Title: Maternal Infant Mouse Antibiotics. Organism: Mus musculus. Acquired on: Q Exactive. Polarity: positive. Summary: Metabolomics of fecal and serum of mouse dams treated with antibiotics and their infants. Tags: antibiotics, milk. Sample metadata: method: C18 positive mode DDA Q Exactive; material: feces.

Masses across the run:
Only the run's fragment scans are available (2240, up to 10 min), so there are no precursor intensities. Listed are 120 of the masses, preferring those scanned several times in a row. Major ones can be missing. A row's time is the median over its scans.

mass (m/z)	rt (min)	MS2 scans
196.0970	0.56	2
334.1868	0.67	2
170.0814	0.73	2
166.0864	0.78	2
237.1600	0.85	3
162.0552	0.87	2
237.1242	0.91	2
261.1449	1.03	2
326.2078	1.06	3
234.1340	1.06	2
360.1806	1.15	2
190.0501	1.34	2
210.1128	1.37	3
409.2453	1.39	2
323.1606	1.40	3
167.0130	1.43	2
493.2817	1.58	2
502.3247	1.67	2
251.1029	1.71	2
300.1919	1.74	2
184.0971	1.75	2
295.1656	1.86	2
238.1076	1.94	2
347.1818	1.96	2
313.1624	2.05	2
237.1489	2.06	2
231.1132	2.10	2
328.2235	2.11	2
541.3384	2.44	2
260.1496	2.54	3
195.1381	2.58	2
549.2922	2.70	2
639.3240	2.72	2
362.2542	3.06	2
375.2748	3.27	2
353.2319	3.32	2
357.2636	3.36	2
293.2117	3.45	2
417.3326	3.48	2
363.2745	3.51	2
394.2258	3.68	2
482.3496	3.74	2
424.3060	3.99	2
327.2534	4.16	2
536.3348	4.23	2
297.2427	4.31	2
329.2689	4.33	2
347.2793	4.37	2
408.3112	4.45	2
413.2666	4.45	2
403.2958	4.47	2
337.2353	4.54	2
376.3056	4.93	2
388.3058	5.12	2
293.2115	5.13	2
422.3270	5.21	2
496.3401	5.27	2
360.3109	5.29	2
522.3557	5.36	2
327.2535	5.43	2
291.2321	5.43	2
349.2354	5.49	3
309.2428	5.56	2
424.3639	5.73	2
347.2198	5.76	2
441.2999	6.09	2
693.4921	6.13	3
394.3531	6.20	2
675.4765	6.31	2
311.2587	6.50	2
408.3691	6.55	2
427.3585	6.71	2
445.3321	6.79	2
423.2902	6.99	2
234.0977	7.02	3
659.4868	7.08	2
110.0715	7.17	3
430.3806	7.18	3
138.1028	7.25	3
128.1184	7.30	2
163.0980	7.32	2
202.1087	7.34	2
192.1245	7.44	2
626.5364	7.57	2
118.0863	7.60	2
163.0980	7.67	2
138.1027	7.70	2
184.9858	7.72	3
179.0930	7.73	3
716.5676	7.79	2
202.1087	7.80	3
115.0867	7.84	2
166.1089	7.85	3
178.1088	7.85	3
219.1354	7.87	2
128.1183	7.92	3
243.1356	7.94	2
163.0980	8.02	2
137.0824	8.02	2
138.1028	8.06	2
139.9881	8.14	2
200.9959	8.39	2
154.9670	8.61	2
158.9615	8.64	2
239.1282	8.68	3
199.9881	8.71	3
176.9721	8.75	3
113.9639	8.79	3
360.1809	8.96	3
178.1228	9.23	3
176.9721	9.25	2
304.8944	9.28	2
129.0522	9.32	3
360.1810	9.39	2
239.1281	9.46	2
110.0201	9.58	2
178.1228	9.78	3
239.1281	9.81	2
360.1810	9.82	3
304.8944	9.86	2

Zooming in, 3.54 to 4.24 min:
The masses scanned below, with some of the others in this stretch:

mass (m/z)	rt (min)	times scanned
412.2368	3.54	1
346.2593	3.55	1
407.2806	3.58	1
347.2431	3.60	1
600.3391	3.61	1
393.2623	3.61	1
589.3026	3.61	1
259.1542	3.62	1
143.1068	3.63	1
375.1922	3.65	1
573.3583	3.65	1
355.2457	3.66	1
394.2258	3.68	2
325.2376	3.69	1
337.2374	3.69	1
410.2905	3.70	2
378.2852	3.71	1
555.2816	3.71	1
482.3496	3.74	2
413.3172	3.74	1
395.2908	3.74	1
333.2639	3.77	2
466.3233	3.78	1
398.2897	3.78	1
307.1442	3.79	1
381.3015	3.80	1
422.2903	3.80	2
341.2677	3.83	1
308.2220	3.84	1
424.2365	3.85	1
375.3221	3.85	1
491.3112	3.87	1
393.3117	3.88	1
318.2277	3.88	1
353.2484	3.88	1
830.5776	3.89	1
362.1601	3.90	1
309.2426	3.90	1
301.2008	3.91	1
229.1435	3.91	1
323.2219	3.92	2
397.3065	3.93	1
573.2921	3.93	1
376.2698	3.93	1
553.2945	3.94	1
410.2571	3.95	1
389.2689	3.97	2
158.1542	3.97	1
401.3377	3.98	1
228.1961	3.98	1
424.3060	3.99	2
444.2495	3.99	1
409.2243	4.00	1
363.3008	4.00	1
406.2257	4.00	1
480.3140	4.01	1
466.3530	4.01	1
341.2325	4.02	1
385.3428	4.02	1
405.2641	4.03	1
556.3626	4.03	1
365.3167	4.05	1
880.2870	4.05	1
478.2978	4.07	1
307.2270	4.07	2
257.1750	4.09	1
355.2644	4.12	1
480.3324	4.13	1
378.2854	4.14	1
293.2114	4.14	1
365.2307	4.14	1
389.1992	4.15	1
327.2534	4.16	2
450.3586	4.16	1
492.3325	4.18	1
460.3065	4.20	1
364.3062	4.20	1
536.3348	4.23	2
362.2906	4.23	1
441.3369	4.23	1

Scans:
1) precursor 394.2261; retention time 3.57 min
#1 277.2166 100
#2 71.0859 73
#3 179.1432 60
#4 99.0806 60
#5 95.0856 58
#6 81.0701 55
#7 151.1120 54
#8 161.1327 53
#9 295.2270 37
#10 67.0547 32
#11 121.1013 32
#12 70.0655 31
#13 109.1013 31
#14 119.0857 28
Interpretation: Ion formula C18H36NO6S+; adduct and structure open. A better scan would help confirm this.
Annotated peaks:
- 295.2270 C18H31O3+
- 179.1432 C12H19O+
- 161.1327 C12H17+
- 151.1120 C10H15O+
- 119.0857 C9H11+
- 109.1013 C8H13+
- 99.0806 C6H11O+
- 95.0856 C7H11+
- 81.0701 C6H9+
- 71.0859 C5H11+
- 67.0547 C5H7+

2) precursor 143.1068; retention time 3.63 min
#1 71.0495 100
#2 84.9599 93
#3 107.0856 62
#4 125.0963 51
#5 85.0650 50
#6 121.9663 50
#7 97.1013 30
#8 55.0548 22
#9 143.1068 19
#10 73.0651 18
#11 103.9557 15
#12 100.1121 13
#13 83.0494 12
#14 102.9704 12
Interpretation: Likely formula C8H14O2 ([M+H]+, ion C8H15O2+).
Annotated peaks:
- 143.1068 C8H15O2+ (precursor)
- 125.0963 C8H13O+
- 107.0856 C8H11+
- 97.1013 C7H13+
- 85.0650 C5H9O+
- 83.0494 C5H7O+
- 73.0651 C4H9O+
- 71.0495 C4H7O+
- 55.0548 C4H7+

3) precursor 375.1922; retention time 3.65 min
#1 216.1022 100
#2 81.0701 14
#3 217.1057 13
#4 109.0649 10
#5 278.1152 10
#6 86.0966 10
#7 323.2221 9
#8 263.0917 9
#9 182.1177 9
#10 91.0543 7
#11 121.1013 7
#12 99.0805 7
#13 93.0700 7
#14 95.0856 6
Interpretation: Likely formula C20H26N2O5 ([M+H]+, ion C20H27N2O5+). Class: Carboxylic acids and derivatives.
Annotated peaks:
- 263.0917 C14H15O5+
- 216.1022 C13H14NO2+
- 182.1177 C10H16NO2+
- 109.0649 C7H9O+
- 99.0805 C6H11O+
- 95.0856 C7H11+
- 93.0700 C7H9+
- 91.0543 C7H7+
- 86.0966 C5H12N+
- 81.0701 C6H9+

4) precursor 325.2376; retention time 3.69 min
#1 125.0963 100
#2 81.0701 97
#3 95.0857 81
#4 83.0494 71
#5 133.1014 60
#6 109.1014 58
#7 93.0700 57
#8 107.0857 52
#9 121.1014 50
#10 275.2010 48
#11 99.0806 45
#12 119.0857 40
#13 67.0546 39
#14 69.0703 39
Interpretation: Fragments with one fitting formula: 125.0963 C8H13O+, 119.0857 C9H11+, 109.1014 C8H13+, 107.0857 C8H11+, 99.0806 C6H11O+, 95.0857 C7H11+, 93.0700 C7H9+, 83.0494 C5H7O+, 81.0701 C6H9+, 69.0703 C5H9+, 67.0546 C5H7+.

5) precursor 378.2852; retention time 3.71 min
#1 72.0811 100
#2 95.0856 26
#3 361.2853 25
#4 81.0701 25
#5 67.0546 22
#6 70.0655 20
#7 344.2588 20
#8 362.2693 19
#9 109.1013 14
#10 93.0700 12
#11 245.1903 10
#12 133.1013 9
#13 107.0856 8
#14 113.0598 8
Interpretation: Ion formula probably C19H40NO6+. Another ion of the same compound would help confirm this.
Annotated peaks:
- 245.1903 C17H25O+
- 113.0598 C6H9O2+
- 109.1013 C8H13+
- 107.0856 C8H11+
- 95.0856 C7H11+
- 93.0700 C7H9+
- 81.0701 C6H9+
- 72.0811 C4H10N+
- 70.0655 C4H8N+
- 67.0546 C5H7+

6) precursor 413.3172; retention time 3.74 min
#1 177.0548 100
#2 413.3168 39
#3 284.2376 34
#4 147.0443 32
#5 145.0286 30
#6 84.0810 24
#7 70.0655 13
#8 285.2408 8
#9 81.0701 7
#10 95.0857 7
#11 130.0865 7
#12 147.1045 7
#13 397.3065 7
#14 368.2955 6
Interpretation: Fragments with one fitting formula: 130.0865 C6H12NO2+, 95.0857 C7H11+, 84.0810 C5H10N+, 81.0701 C6H9+, 70.0655 C4H8N+. Possible markers: 84.0810 (lysine or pipecolate immonium).

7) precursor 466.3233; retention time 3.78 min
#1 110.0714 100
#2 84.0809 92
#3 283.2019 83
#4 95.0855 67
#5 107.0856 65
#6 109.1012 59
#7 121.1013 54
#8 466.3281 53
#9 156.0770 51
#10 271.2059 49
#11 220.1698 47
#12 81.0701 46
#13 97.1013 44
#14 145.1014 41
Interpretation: Fragments with one fitting formula: 156.0770 C6H10N3O2+, 145.1014 C11H13+, 110.0714 C5H8N3+, 109.1012 C8H13+, 107.0856 C8H11+, 97.1013 C7H13+, 95.0855 C7H11+, 84.0809 C5H10N+, 81.0701 C6H9+. Possible markers: 110.0714 (histidine immonium), 84.0809 (lysine or pipecolate immonium).

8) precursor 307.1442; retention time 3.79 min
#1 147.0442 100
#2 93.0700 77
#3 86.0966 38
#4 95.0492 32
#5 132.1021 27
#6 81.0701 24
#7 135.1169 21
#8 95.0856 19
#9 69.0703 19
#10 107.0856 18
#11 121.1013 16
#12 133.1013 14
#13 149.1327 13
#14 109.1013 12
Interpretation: Likely formula C19H18N2O2 ([M+H]+, ion C19H19N2O2+). Class: Indoles and derivatives.
Annotated peaks:
- 147.0442 C9H7O2+
- 109.1013 C8H13+
- 107.0856 C8H11+
- 95.0856 C7H11+
- 95.0492 C6H7O+
- 93.0700 C7H9+
- 86.0966 C5H12N+
- 81.0701 C6H9+
- 69.0703 C5H9+

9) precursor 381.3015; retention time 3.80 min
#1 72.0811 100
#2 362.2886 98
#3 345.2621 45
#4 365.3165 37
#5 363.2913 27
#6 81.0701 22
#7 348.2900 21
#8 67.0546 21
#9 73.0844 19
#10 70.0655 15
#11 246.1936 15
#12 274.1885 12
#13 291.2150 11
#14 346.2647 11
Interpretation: Fragments with one fitting formula: 81.0701 C6H9+, 72.0811 C4H10N+, 70.0655 C4H8N+, 67.0546 C5H7+. Possible markers: 70.0655 (proline immonium).

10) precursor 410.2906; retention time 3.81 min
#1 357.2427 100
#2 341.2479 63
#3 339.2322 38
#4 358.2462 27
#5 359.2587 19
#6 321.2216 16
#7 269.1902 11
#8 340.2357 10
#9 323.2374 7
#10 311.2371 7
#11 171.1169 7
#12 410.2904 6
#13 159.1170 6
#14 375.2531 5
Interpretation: Likely formula C23H36O5 ([M+NH4]+, ion C23H40NO5+). Class: Steroids and steroid derivatives.
Annotated peaks:
- 410.2904 C23H40NO5+ (precursor)
- 375.2531 C23H35O4+
- 357.2427 C23H33O3+
- 339.2322 C23H31O2+
- 321.2216 C23H29O+
- 311.2371 C22H31O+
- 171.1169 C13H15+
- 159.1170 C12H15+
Structure candidates for C23H36O5 [M+NH4]+, most likely first:
- CC(CC(=O)O)C1CCC2C3C(O)CC4CC(=O)CCC4(C)C3CC(O)C12C (0.31)
- CC(CCC(=O)O)C1CCC2C3C(O)CC4CC(O)CCC4(C)C3CC3OC312 (0.10)
- 20,22-dihydrodigoxigenin, CC12CCC(O)CC1CCC1C2CC(O)C2(C)C(C3COC(=O)C3)CCC12O (0.06)
- none of these (0.53)

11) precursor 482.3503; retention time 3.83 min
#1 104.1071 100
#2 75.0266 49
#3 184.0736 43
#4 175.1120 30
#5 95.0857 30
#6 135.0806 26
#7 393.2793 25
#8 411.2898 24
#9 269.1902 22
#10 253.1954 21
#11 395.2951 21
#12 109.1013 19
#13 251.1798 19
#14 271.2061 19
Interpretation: Fragments with one fitting formula: 135.0806 C9H11O+, 109.1013 C8H13+, 104.1071 C5H14NO+, 95.0857 C7H11+. Possible markers: 104.1071 (choline).

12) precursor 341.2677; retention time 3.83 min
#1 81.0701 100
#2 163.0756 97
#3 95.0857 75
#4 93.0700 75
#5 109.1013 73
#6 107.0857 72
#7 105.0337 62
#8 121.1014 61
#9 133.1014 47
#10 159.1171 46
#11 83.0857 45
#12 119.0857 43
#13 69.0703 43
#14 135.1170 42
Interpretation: Likely formula C20H36O4 ([M+H]+, ion C20H37O4+).
Annotated peaks:
- 163.0756 C10H11O2+
- 159.1171 C12H15+
- 119.0857 C9H11+
- 109.1013 C8H13+
- 107.0857 C8H11+
- 105.0337 C7H5O+
- 95.0857 C7H11+
- 93.0700 C7H9+
- 83.0857 C6H11+
- 81.0701 C6H9+
- 69.0703 C5H9+

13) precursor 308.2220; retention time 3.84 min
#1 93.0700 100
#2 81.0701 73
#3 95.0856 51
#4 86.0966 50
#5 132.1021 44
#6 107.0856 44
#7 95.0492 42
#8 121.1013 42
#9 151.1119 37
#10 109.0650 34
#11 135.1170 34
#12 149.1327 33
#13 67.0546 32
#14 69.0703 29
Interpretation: Ion formula C18H30NO3+; adduct and structure open.
Annotated peaks:
- 151.1119 C10H15O+
- 149.1327 C11H17+
- 109.0650 C7H9O+
- 107.0856 C8H11+
- 95.0856 C7H11+
- 95.0492 C6H7O+
- 93.0700 C7H9+
- 81.0701 C6H9+
- 69.0703 C5H9+
- 67.0546 C5H7+

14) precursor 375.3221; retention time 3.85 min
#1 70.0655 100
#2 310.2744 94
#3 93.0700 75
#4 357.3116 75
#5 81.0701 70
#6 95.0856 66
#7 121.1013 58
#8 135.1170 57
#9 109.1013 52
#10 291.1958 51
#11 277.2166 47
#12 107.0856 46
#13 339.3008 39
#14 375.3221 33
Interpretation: Ion formula probably C20H43N2O4+.
Annotated peaks:
- 375.3221 C20H43N2O4+ (precursor)
- 357.3116 C20H41N2O3+
- 339.3008 C20H39N2O2+
- 310.2744 C19H36NO2+
- 109.1013 C8H13+
- 107.0856 C8H11+
- 95.0856 C7H11+
- 93.0700 C7H9+
- 81.0701 C6H9+
- 70.0655 C4H8N+

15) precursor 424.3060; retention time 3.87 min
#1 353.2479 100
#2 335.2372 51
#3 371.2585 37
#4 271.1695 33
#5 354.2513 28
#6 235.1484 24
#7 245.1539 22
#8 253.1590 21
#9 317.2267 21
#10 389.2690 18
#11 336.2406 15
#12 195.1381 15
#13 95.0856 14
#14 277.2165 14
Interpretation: [M+NH4]+ of C24H38O5; best candidate, uncertain: 7-Ketodeoxycholic acid, CC(CCC(=O)O)C1CCC2C3C(=O)CC4CC(O)CCC4(C)C3CC(O)C12C. Class: Steroids and steroid derivatives.
Annotated peaks:
- 389.2690 C24H37O4+
- 371.2585 C24H35O3+
- 353.2479 C24H33O2+
- 335.2372 C24H31O+
- 277.2165 C18H29O2+
- 195.1381 C12H19O2+
- 95.0856 C7H11+
Structure candidates for C24H38O5 [M+NH4]+, most likely first:
- 7-Ketodeoxycholic acid, CC(CCC(=O)O)C1CCC2C3C(=O)CC4CC(O)CCC4(C)C3CC(O)C12C (0.64)
- none of these (0.36)

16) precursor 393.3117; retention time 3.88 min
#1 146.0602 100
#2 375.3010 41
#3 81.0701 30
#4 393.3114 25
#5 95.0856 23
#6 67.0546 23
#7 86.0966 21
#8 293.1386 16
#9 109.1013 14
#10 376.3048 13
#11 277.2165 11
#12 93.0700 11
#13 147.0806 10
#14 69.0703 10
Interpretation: Best formula C23H40N2O3 as [M+H]+; not identified further.
Annotated peaks:
- 393.3114 C23H41N2O3+ (precursor)
- 375.3010 C23H39N2O2+
- 277.2165 C18H29O2+
- 147.0806 C10H11O+
- 146.0602 C9H8NO+
- 109.1013 C8H13+
- 95.0856 C7H11+
- 93.0700 C7H9+
- 86.0966 C5H12N+
- 81.0701 C6H9+
- 69.0703 C5H9+
- 67.0546 C5H7+

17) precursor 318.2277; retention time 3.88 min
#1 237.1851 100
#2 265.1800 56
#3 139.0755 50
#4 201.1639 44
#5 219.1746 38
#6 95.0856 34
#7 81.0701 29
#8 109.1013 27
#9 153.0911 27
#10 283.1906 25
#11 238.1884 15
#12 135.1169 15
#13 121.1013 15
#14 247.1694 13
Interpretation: Likely formula C16H28O5 ([M+NH4]+, ion C16H32NO5+).
Annotated peaks:
- 283.1906 C16H27O4+
- 265.1800 C16H25O3+
- 247.1694 C16H23O2+
- 237.1851 C15H25O2+
- 219.1746 C15H23O+
- 201.1639 C15H21+
- 153.0911 C9H13O2+
- 139.0755 C8H11O2+
- 109.1013 C8H13+
- 95.0856 C7H11+
- 81.0701 C6H9+

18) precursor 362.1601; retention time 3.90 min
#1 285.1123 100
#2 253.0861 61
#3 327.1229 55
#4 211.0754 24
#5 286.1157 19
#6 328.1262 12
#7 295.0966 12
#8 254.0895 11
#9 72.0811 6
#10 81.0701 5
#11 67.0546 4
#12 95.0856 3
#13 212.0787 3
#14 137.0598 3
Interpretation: Likely formula C19H20O6 ([M+NH4]+, ion C19H24NO6+).
Annotated peaks:
- 327.1229 C19H19O5+
- 295.0966 C18H15O4+
- 285.1123 C17H17O4+
- 253.0861 C16H13O3+
- 211.0754 C14H11O2+
- 81.0701 C6H9+

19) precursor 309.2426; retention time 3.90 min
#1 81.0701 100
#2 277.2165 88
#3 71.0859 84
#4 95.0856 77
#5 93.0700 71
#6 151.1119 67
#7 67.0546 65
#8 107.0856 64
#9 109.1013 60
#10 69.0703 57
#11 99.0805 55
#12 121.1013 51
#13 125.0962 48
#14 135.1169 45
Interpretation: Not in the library, but it fragments like FA 18:3;O offset by +14.0157 = +CH2. (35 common, 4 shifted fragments) Likely C19H32O3, observed as [M+H]+. Probably one more CH2 (methylated form or homolog); the site is not known.
Annotated peaks:
- 277.2165 C18H29O2+
- 151.1119 C10H15O+
- 125.0962 C8H13O+
- 109.1013 C8H13+
- 107.0856 C8H11+
- 99.0805 C6H11O+
- 95.0856 C7H11+
- 93.0700 C7H9+
- 81.0701 C6H9+
- 71.0859 C5H11+
- 69.0703 C5H9+
- 67.0546 C5H7+

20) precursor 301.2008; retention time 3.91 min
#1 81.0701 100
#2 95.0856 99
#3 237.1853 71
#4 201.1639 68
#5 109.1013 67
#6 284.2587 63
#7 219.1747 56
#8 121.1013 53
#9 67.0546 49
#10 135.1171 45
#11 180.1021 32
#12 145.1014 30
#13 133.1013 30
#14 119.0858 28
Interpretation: Appears at about the same time as scan 17, and the two masses fit one molecule, C16H28O5, as [M+NH4]+ there and [M+H]+ here. So this ion is probably C16H29O5+.
Annotated peaks:
- 237.1853 C15H25O2+
- 219.1747 C15H23O+
- 201.1639 C15H21+
- 145.1014 C11H13+
- 119.0858 C9H11+
- 109.1013 C8H13+
- 95.0856 C7H11+
- 81.0701 C6H9+
- 67.0546 C5H7+

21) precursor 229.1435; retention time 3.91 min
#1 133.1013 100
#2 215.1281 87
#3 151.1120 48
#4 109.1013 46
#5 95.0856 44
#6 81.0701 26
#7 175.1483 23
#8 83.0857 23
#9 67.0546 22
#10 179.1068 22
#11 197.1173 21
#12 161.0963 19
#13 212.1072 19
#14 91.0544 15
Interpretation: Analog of 10-Methoxy-10-oxodecanoic acid (COC(=O)CCCCCCCCC(=O)O); mass difference +12.0000, +C. (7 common, 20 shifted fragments) Likely C12H20O4, observed as [M+H]+. The link is tentative.
Annotated peaks:
- 215.1281 C11H19O4+
- 197.1173 C11H17O3+
- 179.1068 C11H15O2+
- 161.0963 C11H13O+
- 151.1120 C10H15O+
- 109.1013 C8H13+
- 95.0856 C7H11+
- 91.0544 C7H7+
- 83.0857 C6H11+
- 81.0701 C6H9+
- 67.0546 C5H7+

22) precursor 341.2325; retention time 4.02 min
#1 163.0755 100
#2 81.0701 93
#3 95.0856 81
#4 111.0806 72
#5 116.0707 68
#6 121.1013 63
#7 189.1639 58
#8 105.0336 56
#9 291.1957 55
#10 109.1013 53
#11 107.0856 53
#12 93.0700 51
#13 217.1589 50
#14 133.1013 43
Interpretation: Fragments with one fitting formula: 116.0707 C5H10NO2+, 111.0806 C7H11O+, 109.1013 C8H13+, 107.0856 C8H11+, 95.0856 C7H11+, 93.0700 C7H9+, 81.0701 C6H9+.

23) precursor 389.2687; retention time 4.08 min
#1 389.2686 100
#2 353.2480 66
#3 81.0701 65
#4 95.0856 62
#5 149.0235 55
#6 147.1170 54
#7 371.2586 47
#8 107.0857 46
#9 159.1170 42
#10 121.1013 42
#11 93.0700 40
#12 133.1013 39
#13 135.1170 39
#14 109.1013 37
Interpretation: This mass peaks at the same time as that of scan 15, and the two masses fit one molecule, C24H38O5, as [M+NH4]+ there and [M+H-H2O]+ here. The ion is then C24H37O4+.
Annotated peaks:
- 389.2686 C24H37O4+ (precursor)
- 371.2586 C24H35O3+
- 353.2480 C24H33O2+
- 159.1170 C12H15+
- 147.1170 C11H15+
- 109.1013 C8H13+
- 107.0857 C8H11+
- 95.0856 C7H11+
- 93.0700 C7H9+
- 81.0701 C6H9+

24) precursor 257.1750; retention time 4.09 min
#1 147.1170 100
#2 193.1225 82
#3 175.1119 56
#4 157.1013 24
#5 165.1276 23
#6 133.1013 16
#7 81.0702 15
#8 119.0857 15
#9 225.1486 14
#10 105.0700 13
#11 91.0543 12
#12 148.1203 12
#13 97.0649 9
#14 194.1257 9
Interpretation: Likely formula C14H24O4 ([M+H]+, ion C14H25O4+). Class: Fatty Acyls.
Annotated peaks:
- 225.1486 C13H21O3+
- 193.1225 C12H17O2+
- 175.1119 C12H15O+
- 165.1276 C11H17O+
- 157.1013 C12H13+
- 147.1170 C11H15+
- 119.0857 C9H11+
- 105.0700 C8H9+
- 97.0649 C6H9O+
- 91.0543 C7H7+
- 81.0702 C6H9+
Structure candidates for C14H24O4 [M+H]+, most likely first:
- dimethyl (E)-dodec-2-enedioate, COC(=O)C=CCCCCCCCCC(=O)OC (0.17)
- dimethyl (E)-5,6-dimethyldec-5-enedioate, COC(=O)CCCC(C)=C(C)CCCC(=O)OC (0.05)
- dimethyl 6-methylideneundecanedioate, C=C(CCCCC(=O)OC)CCCCC(=O)OC (0.03)
- none of these (0.75)

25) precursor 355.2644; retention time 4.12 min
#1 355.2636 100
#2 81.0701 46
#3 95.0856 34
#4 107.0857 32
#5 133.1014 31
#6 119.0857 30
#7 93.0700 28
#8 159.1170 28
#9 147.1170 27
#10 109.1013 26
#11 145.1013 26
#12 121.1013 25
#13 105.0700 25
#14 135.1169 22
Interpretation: Ion formula C24H35O2+; adduct and structure open. Class: Steroids and steroid derivatives. Possibly formed in the source.
Annotated peaks:
- 355.2636 C24H35O2+ (precursor)
- 159.1170 C12H15+
- 147.1170 C11H15+
- 145.1013 C11H13+
- 119.0857 C9H11+
- 109.1013 C8H13+
- 107.0857 C8H11+
- 105.0700 C8H9+
- 95.0856 C7H11+
- 93.0700 C7H9+
- 81.0701 C6H9+

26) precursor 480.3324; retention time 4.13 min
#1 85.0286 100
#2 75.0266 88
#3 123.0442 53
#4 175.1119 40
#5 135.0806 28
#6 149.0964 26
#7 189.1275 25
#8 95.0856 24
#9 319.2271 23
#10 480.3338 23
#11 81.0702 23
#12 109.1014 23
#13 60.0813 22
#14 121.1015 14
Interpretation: Fragments are those of a acylcarnitine. Mass fits CAR 20:4;O2, C27H45NO6, as [M+H]+. The places of the oxygens and of any double bond are not determined.
Annotated peaks:
- 480.3338 C27H46NO6+ (precursor)
- 319.2271 C20H31O3+
- 189.1275 C13H17O+
- 175.1119 C12H15O+
- 149.0964 C10H13O+
- 135.0806 C9H11O+
- 123.0442 C7H7O2+
- 109.1014 C8H13+
- 95.0856 C7H11+
- 85.0286 C4H5O2+
- 81.0702 C6H9+
- 60.0813 C3H10N+

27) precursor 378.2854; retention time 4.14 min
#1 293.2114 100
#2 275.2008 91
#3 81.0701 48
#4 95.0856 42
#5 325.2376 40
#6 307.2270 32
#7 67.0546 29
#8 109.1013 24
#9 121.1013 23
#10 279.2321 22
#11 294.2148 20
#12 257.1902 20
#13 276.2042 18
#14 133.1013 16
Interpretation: Likely formula C19H36O6 ([M+NH4]+, ion C19H40NO6+). Class: Fatty Acyls.
Annotated peaks:
- 325.2376 C19H33O4+
- 307.2270 C19H31O3+
- 293.2114 C18H29O3+
- 279.2321 C18H31O2+
- 275.2008 C18H27O2+
- 109.1013 C8H13+
- 95.0856 C7H11+
- 81.0701 C6H9+
- 67.0546 C5H7+

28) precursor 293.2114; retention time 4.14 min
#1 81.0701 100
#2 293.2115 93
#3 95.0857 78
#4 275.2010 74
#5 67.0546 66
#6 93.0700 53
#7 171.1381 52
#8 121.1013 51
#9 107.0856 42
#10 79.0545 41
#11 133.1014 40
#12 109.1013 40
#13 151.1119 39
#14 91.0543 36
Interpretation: Ion formula C18H29O3+; adduct and structure open. Class: Fatty Acyls.
Annotated peaks:
- 293.2115 C18H29O3+ (precursor)
- 275.2010 C18H27O2+
- 171.1381 C10H19O2+
- 151.1119 C10H15O+
- 109.1013 C8H13+
- 107.0856 C8H11+
- 95.0857 C7H11+
- 93.0700 C7H9+
- 91.0543 C7H7+
- 81.0701 C6H9+
- 79.0545 C6H7+
- 67.0546 C5H7+

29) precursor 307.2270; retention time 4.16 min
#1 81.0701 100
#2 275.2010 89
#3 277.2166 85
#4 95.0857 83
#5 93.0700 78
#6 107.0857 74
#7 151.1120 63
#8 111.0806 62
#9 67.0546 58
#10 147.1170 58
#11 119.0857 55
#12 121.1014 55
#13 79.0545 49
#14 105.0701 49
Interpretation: Ion formula C19H31O3+; adduct and structure open.
Annotated peaks:
- 277.2166 C18H29O2+
- 275.2010 C18H27O2+
- 151.1120 C10H15O+
- 147.1170 C11H15+
- 119.0857 C9H11+
- 111.0806 C7H11O+
- 107.0857 C8H11+
- 105.0701 C8H9+
- 95.0857 C7H11+
- 93.0700 C7H9+
- 81.0701 C6H9+
- 79.0545 C6H7+
- 67.0546 C5H7+

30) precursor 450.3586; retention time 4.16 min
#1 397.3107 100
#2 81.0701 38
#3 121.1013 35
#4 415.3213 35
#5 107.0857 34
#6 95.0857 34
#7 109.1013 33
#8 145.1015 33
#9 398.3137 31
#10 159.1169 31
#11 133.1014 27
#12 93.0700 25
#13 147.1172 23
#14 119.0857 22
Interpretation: Likely formula C27H44O4 ([M+NH4]+, ion C27H48NO4+).
Annotated peaks:
- 415.3213 C27H43O3+
- 397.3107 C27H41O2+
- 159.1169 C12H15+
- 147.1172 C11H15+
- 145.1015 C11H13+
- 119.0857 C9H11+
- 109.1013 C8H13+
- 107.0857 C8H11+
- 95.0857 C7H11+
- 93.0700 C7H9+
- 81.0701 C6H9+
Structure candidates for C27H44O4 [M+NH4]+, most likely first:
- Calcitetrol, C=C1C(=CC=C2CCCC3(C)C2CCC3C(C)CCC(O)C(C)(C)O)CC(O)CC1O (0.10)
- 1alpha,23S,25-trihydroxycholecalciferol, C=C1C(=CC=C2CCCC3(C)C2CCC3C(C)CC(O)CC(C)(C)O)CC(O)CC1O (0.05)
- 3beta,7alpha-Dihydroxy-5-cholestenoate, CC(CCCC(C)C1CCC2C3C(O)C=C4CC(O)CCC4(C)C3CCC12C)C(=O)O (0.04)
- 1-alpha-25,26-dihydroxy-vitamin D3, C=C1C(=CC=C2CCCC3(C)C2CCC3C(C)CCCC(C)(O)CO)CC(O)CC1O (0.03)
- none of these (0.78)

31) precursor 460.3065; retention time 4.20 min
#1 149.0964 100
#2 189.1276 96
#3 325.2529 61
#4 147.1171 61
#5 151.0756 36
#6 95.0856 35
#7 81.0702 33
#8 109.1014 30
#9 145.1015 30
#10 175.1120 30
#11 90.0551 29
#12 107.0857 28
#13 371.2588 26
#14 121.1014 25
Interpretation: Ion formula probably C27H42NO5+.
Annotated peaks:
- 371.2588 C24H35O3+
- 325.2529 C23H33O+
- 189.1276 C13H17O+
- 175.1120 C12H15O+
- 151.0756 C9H11O2+
- 149.0964 C10H13O+
- 147.1171 C11H15+
- 145.1015 C11H13+
- 109.1014 C8H13+
- 107.0857 C8H11+
- 95.0856 C7H11+
- 90.0551 C3H8NO2+
- 81.0702 C6H9+

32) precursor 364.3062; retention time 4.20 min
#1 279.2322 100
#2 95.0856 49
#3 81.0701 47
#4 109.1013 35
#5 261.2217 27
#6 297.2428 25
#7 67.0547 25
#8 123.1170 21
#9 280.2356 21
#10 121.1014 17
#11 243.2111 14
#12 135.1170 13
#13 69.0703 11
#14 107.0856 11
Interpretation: Likely formula C19H38O5 ([M+NH4]+, ion C19H42NO5+). Class: Fatty Acyls.
Annotated peaks:
- 297.2428 C18H33O3+
- 279.2322 C18H31O2+
- 261.2217 C18H29O+
- 123.1170 C9H15+
- 109.1013 C8H13+
- 107.0856 C8H11+
- 95.0856 C7H11+
- 81.0701 C6H9+
- 69.0703 C5H9+
- 67.0547 C5H7+

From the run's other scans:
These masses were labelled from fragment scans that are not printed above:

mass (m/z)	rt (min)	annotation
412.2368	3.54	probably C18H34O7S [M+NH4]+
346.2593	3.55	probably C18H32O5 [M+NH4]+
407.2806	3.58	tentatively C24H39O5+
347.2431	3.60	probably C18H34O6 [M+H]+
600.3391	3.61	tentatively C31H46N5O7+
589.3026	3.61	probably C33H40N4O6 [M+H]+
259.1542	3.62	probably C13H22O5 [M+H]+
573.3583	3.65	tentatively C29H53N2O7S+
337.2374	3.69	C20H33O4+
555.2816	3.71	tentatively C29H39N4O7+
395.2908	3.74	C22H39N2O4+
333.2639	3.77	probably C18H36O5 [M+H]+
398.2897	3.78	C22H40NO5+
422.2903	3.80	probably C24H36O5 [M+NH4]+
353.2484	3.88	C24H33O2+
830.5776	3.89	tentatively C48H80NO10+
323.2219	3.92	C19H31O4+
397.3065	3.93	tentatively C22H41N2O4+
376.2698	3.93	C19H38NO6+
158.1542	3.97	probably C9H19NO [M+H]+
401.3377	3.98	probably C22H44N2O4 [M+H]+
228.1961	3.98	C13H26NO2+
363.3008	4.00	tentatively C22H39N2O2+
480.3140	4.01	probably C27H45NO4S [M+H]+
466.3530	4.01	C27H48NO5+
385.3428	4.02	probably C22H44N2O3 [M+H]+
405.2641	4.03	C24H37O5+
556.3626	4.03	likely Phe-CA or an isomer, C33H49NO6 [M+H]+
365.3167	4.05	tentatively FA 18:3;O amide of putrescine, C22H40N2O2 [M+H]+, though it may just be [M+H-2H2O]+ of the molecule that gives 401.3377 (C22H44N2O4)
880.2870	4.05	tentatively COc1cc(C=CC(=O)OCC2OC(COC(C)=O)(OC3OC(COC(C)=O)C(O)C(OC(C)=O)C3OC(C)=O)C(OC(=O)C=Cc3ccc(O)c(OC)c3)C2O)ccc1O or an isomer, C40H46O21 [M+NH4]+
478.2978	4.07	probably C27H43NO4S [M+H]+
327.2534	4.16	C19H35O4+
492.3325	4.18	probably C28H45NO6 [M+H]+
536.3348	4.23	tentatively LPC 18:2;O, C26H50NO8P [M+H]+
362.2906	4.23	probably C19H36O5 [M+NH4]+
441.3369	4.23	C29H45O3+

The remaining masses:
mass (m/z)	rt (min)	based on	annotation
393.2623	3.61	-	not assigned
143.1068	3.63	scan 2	probably C8H14O2 [M+H]+
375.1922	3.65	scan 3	probably C20H26N2O5 [M+H]+
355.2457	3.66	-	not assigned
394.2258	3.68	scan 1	probably C18H36NO6S+
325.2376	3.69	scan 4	not assigned
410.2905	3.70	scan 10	probably C23H36O5 [M+NH4]+
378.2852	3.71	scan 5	tentatively C19H40NO6+
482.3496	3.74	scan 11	not assigned
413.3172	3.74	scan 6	not assigned
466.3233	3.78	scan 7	not assigned
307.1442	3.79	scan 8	probably C19H18N2O2 [M+H]+
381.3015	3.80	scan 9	not assigned
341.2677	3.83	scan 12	probably C20H36O4 [M+H]+
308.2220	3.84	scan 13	C18H30NO3+
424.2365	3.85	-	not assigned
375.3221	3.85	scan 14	tentatively C20H43N2O4+
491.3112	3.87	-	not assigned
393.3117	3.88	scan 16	probably C23H40N2O3 [M+H]+
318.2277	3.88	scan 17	probably C16H28O5 [M+NH4]+
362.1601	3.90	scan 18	probably C19H20O6 [M+NH4]+
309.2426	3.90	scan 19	probably C19H32O3 [M+H]+
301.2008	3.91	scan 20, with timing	probably [M+H]+ of the molecule that gives 318.2277 (C16H28O5)
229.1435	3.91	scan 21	probably C12H20O4 [M+H]+
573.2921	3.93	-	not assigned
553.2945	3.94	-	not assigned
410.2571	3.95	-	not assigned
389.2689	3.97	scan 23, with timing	probably [M+H-H2O]+ of the molecule that gives 424.3060 (tentatively 7-Ketodeoxycholic acid)
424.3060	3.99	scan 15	tentatively 7-Ketodeoxycholic acid, C24H38O5 [M+NH4]+
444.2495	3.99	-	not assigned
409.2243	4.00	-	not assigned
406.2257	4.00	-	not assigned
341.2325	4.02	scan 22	not assigned
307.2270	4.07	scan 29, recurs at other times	C19H31O3+ (perhaps background, or a peak's tail)
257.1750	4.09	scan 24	probably C14H24O4 [M+H]+
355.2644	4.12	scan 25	C24H35O2+
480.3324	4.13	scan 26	CAR 20:4;O2, C27H45NO6 [M+H]+
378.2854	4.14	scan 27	probably C19H36O6 [M+NH4]+
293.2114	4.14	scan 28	C18H29O3+
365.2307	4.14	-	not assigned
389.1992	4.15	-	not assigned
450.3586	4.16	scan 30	probably C27H44O4 [M+NH4]+
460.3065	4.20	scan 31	tentatively C27H42NO5+
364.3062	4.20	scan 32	probably C19H38O5 [M+NH4]+

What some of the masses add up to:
- At 3.88 min, 2 masses probably come from one molecule, C16H28O5: 318.2277 [M+NH4]+ and 301.2008 [M+H]+.
- At 3.99 min, 2 masses probably come from one molecule, tentatively 7-Ketodeoxycholic acid (C24H38O5): 424.3060 [M+NH4]+ and 389.2689 [M+H-H2O]+.